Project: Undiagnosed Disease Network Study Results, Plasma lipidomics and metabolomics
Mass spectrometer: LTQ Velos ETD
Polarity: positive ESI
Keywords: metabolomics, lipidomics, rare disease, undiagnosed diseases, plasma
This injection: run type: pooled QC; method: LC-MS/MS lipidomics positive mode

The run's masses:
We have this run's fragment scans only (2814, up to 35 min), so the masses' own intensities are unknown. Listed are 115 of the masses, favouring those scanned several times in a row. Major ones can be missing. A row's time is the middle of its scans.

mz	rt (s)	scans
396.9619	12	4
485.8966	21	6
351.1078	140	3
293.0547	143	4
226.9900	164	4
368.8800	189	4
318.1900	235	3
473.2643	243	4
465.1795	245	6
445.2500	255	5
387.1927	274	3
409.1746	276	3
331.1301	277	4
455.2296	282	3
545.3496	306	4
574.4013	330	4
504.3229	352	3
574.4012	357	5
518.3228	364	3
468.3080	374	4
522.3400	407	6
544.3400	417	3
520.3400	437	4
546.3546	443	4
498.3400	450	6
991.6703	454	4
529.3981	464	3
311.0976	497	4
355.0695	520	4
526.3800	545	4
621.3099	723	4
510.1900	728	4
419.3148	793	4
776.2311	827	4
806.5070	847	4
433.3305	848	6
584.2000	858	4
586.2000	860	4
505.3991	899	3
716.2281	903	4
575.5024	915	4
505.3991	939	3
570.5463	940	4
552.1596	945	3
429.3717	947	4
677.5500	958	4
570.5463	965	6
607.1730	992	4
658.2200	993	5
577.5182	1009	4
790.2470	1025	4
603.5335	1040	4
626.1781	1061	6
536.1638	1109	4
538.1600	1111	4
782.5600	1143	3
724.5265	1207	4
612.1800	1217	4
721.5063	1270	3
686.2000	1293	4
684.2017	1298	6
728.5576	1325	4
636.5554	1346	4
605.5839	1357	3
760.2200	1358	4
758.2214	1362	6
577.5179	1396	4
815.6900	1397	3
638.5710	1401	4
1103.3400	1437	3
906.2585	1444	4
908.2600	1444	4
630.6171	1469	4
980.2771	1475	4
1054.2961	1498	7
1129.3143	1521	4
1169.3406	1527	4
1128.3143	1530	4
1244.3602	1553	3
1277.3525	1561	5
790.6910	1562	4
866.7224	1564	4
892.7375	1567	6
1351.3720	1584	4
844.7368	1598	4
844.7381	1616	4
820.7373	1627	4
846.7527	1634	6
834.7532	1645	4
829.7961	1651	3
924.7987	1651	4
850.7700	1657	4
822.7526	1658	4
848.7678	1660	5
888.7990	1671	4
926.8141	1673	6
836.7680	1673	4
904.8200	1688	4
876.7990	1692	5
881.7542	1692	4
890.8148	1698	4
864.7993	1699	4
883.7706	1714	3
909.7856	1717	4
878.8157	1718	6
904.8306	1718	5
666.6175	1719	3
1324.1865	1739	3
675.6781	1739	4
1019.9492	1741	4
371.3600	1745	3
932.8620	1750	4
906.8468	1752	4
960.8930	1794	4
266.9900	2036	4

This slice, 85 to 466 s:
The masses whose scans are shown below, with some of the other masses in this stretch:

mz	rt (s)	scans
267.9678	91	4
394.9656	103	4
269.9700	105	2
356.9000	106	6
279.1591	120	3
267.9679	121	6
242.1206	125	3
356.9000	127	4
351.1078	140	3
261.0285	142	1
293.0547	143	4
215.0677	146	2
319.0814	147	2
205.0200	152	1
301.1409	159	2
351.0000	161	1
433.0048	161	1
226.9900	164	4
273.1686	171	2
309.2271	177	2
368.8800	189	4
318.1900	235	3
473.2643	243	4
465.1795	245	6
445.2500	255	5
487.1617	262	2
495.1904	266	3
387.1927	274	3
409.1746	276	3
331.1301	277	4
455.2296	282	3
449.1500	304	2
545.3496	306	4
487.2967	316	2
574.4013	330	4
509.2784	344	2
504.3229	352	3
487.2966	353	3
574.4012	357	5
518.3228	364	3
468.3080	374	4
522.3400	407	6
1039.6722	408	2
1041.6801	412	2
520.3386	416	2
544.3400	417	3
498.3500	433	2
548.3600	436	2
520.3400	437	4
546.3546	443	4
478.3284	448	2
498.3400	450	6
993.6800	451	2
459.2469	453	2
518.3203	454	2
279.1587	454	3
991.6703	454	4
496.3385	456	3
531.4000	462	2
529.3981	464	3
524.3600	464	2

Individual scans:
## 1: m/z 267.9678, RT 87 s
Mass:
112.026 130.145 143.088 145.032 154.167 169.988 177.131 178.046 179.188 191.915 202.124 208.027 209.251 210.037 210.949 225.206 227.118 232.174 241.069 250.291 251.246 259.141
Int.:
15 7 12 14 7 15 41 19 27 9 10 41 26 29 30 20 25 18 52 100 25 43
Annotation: Likely inorganic or metal-containing ion. This scan alone may not settle the call. Estimated probability 0.78.

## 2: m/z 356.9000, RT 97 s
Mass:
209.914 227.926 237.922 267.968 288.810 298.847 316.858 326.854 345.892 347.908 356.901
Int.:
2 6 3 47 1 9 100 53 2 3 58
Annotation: Likely inorganic or metal-containing ion. Estimated probability 0.80.

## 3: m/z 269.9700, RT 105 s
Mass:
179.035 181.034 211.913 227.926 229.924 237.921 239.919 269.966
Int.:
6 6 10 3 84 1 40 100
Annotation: Likely inorganic or metal-containing ion. Estimated probability 0.80.

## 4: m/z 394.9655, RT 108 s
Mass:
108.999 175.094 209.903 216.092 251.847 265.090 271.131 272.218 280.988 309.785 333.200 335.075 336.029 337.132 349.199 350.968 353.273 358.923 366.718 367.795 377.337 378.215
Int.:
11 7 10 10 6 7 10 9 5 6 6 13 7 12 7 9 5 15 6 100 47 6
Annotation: Likely inorganic or metal-containing ion. This scan alone may not settle the call. Estimated probability 0.78.

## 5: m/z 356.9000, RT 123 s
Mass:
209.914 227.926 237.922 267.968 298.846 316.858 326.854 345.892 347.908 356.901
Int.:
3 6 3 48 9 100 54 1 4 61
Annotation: Likely inorganic or metal-containing ion. Estimated probability 0.80.

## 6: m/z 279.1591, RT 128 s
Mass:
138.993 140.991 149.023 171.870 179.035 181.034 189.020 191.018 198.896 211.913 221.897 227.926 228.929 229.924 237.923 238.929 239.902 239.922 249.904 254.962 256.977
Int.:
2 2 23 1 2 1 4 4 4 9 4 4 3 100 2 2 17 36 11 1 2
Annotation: Best ion formula, uncertain: C16H23O4+. Some main peaks are unassigned, so the spectrum may be mixed.

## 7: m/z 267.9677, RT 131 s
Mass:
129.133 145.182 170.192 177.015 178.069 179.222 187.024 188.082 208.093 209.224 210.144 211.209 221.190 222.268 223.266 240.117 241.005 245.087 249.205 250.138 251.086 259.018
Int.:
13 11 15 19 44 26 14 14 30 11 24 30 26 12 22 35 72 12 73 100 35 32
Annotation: Likely inorganic or metal-containing ion. This scan alone may not settle the call. Estimated probability 0.78.

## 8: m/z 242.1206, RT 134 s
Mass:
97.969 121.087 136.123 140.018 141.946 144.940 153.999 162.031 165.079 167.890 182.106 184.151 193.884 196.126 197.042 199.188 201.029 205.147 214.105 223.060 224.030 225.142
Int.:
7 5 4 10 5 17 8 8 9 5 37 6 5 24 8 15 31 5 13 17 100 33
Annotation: Best ion formula, uncertain: C12H20NO2S+. This scan alone may not settle the call. Some main peaks are unassigned, so the spectrum may be mixed.

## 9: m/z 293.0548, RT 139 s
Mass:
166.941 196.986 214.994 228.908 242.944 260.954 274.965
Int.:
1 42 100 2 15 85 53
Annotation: Likely inorganic or metal-containing ion. Estimated probability 0.80.

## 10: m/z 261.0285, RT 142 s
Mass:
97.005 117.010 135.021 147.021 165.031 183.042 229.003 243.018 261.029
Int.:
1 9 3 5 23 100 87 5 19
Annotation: Likely metal adduct ion. Estimated probability 0.72.

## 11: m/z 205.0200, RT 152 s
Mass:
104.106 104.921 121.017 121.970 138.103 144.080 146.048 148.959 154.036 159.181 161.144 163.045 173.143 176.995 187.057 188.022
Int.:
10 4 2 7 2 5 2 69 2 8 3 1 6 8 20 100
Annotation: No formula scored well. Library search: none.

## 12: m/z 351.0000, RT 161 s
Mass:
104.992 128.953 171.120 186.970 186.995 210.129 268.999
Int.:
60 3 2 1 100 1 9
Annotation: Likely salt cluster ion: C8H12O8Na5+. Estimated probability 0.97.

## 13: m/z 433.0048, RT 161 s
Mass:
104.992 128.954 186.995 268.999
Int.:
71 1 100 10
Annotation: Likely salt cluster ion: C10H15O10Na6+. Estimated probability 0.87.

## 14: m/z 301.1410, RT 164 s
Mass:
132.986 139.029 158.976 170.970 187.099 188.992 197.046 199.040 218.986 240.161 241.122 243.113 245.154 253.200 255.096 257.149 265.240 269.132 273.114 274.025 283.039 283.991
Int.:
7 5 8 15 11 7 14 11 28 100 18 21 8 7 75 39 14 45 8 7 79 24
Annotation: Best ion formula, uncertain: C16H22NaO4+. This scan alone may not settle the call. Some main peaks are unassigned, so the spectrum may be mixed.

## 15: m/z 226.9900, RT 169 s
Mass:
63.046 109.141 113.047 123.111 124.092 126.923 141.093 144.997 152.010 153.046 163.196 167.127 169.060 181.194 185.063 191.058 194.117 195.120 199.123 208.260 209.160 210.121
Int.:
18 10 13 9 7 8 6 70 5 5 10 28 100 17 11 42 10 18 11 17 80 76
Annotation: Likely inorganic or metal-containing ion. This scan alone may not settle the call. Estimated probability 0.78.

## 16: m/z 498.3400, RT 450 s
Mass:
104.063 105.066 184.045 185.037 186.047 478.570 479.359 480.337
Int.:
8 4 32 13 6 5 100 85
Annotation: Best ion formula, uncertain: C27H48NO7+. This scan alone may not settle the call.

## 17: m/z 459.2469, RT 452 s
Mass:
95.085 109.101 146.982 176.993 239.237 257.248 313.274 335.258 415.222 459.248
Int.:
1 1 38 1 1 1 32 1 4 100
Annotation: [M+Na]+ of C21H41O7P; a weak lead is C=COP(=O)(O)OCC(O)COC(=O)CCCCCCCCCCCCCCC or something close to it. Estimated probability 0.51. Class: Glycerophospholipids.
Peak formulas, by exact mass:
- m/z 459.248 C21H41NaO7P+ (precursor)
- m/z 415.222 C19H37NaO6P+ loss of C2H4O
- m/z 313.274 C19H37O3+
- m/z 146.982 C2H5NaO4P+
Structure candidates for C21H41O7P [M+Na]+, most likely first:
- C=COP(=O)(O)OCC(O)COC(=O)CCCCCCCCCCCCCCC: 0.25
- CCCCCCCCCCCCCCCC(=O)OCC(O)COP1(=O)OCCO1 (in silico): 0.10
- not listed: 0.65

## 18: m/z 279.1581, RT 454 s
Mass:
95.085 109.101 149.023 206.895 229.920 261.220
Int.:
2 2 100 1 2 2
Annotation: [M+H]+ of C16H22O4; a weak lead is Dibutyl phthalate, CCCCOC(=O)c1ccccc1C(=O)OCCCC or something close to it. Estimated probability 0.52. Class: Benzene and substituted derivatives.
Peak formulas, by exact mass:
- m/z 149.023 C8H5O3+

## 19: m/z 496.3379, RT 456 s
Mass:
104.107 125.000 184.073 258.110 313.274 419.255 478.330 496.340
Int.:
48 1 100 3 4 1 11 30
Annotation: Level 3: LPC 16:0 | C24H50NO7P | [M+H]+.
Peak formulas, by exact mass:
- m/z 496.340 C24H51NO7P+ (precursor)
- m/z 478.330 C24H49NO6P+ loss of H2O
- m/z 184.073 C5H15NO4P+
- m/z 104.107 C5H14NO+

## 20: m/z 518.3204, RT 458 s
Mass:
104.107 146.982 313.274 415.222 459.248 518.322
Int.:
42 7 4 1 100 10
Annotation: Comes out with scan 19, and together they fit one molecule, C24H50NO7P, as [M+H]+ there and [M+Na]+ here. Likely the lipid LPC 16:0 (C24H50NO7P, [M+Na]+). Estimated probability 0.73.
Peak formulas, by exact mass:
- m/z 518.322 C24H50NNaO7P+ (precursor)
- m/z 459.248 C21H41NaO7P+ loss of C3H9N
- m/z 313.274 C19H37O3+
- m/z 146.982 C2H5NaO4P+
- m/z 104.107 C5H14NO+

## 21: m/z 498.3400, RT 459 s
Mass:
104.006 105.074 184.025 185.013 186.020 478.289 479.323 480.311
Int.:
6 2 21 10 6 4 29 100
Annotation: Best ion formula, uncertain: C27H48NO7+. This scan alone may not settle the call.

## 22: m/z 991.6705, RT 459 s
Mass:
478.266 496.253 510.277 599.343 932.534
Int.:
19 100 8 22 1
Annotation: Appears at about the same time as scan 19, and the two masses fit one molecule, C24H50NO7P, as [M+H]+ there and [2M+H]+ here. The ion is then C48H101N2O14P2+.
Peak formulas, by exact mass:
- m/z 599.343 C23H57N2O11P2+

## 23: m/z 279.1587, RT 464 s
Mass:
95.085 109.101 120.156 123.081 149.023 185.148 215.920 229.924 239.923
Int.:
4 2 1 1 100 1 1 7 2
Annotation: Ion C16H23O4+, likely [M+H]+ of C16H22O4; structure open. Estimated probability 0.92. Class: Benzene and substituted derivatives.
Peak formulas, by exact mass:
- m/z 149.023 C8H5O3+
- m/z 95.085 C7H11+

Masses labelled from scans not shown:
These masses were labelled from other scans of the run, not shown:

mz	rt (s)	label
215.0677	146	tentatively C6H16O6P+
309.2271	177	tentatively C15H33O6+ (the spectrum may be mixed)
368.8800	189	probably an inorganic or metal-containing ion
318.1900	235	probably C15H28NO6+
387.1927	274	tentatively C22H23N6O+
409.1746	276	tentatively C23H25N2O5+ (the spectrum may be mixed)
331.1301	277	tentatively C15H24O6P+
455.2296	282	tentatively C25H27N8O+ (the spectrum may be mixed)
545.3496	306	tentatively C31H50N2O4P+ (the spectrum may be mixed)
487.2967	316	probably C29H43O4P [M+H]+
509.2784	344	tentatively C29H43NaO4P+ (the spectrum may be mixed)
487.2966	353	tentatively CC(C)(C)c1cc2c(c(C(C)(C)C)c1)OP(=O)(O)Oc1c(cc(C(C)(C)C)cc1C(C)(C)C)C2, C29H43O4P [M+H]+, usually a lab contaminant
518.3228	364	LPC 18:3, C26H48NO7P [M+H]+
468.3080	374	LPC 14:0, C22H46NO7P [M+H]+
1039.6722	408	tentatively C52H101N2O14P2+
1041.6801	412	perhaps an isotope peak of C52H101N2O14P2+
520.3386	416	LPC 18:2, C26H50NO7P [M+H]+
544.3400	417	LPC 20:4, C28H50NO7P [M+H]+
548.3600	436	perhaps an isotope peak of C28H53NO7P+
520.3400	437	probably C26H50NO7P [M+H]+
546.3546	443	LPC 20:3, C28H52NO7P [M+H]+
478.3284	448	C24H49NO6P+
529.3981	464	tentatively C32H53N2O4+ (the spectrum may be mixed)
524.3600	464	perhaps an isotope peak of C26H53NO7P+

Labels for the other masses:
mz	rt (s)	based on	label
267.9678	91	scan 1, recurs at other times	probably an inorganic or metal-containing ion (perhaps background, or a peak's tail)
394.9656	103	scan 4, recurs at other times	probably an inorganic or metal-containing ion (perhaps background, or a peak's tail)
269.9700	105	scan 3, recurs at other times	probably an inorganic or metal-containing ion (perhaps background, or a peak's tail)
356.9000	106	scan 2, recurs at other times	probably an inorganic or metal-containing ion (perhaps background, or a peak's tail)
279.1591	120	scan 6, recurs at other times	tentatively C16H23O4+ (the spectrum may be mixed) (perhaps background, or a peak's tail)
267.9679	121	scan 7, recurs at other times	probably an inorganic or metal-containing ion (perhaps background, or a peak's tail)
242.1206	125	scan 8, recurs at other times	tentatively C12H20NO2S+ (the spectrum may be mixed) (perhaps background, or a peak's tail)
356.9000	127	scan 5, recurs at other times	probably an inorganic or metal-containing ion (perhaps background, or a peak's tail)
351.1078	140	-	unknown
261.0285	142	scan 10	probably a metal adduct ion
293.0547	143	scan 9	probably an inorganic or metal-containing ion
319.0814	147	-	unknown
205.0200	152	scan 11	unknown
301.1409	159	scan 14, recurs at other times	tentatively C16H22NaO4+ (the spectrum may be mixed) (perhaps background, or a peak's tail)
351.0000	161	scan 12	probably a salt cluster ion
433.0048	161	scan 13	probably a salt cluster ion
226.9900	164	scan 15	probably an inorganic or metal-containing ion
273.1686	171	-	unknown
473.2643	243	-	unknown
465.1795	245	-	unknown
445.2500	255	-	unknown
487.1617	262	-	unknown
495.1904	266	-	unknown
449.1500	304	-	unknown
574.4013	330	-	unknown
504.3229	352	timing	probably [M+NH4]+ of the molecule that gives 487.2966 (C29H43O4P), usually a lab contaminant
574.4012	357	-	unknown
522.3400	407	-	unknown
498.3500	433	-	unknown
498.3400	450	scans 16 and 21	tentatively C27H48NO7+
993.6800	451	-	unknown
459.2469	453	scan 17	tentatively C=COP(=O)(O)OCC(O)COC(=O)CCCCCCCCCCCCCCC or an isomer, C21H41O7P [M+Na]+
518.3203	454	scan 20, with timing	probably [M+Na]+ of the molecule that gives 496.3385 (LPC 16:0)
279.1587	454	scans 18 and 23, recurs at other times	tentatively Dibutyl phthalate or an isomer, C16H22O4 [M+H]+, usually a lab contaminant (perhaps background, or a peak's tail)
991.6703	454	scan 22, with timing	probably [2M+H]+ of the molecule that gives 496.3385 (LPC 16:0)
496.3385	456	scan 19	LPC 16:0, C24H50NO7P [M+H]+
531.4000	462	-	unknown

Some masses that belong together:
- At 353 s, 2 masses probably come from one molecule, tentatively CC(C)(C)c1cc2c(c(C(C)(C)C)c1)OP(=O)(O)Oc1c(cc(C(C)(C)C)cc1C(C)(C)C)C2 (C29H43O4P), usually a lab contaminant: 487.2966 [M+H]+ and 504.3229 [M+NH4]+.
- At 456 s, 3 masses probably come from one molecule, LPC 16:0 (C24H50NO7P): 496.3385 [M+H]+, 518.3203 [M+Na]+ and 991.6703 [2M+H]+.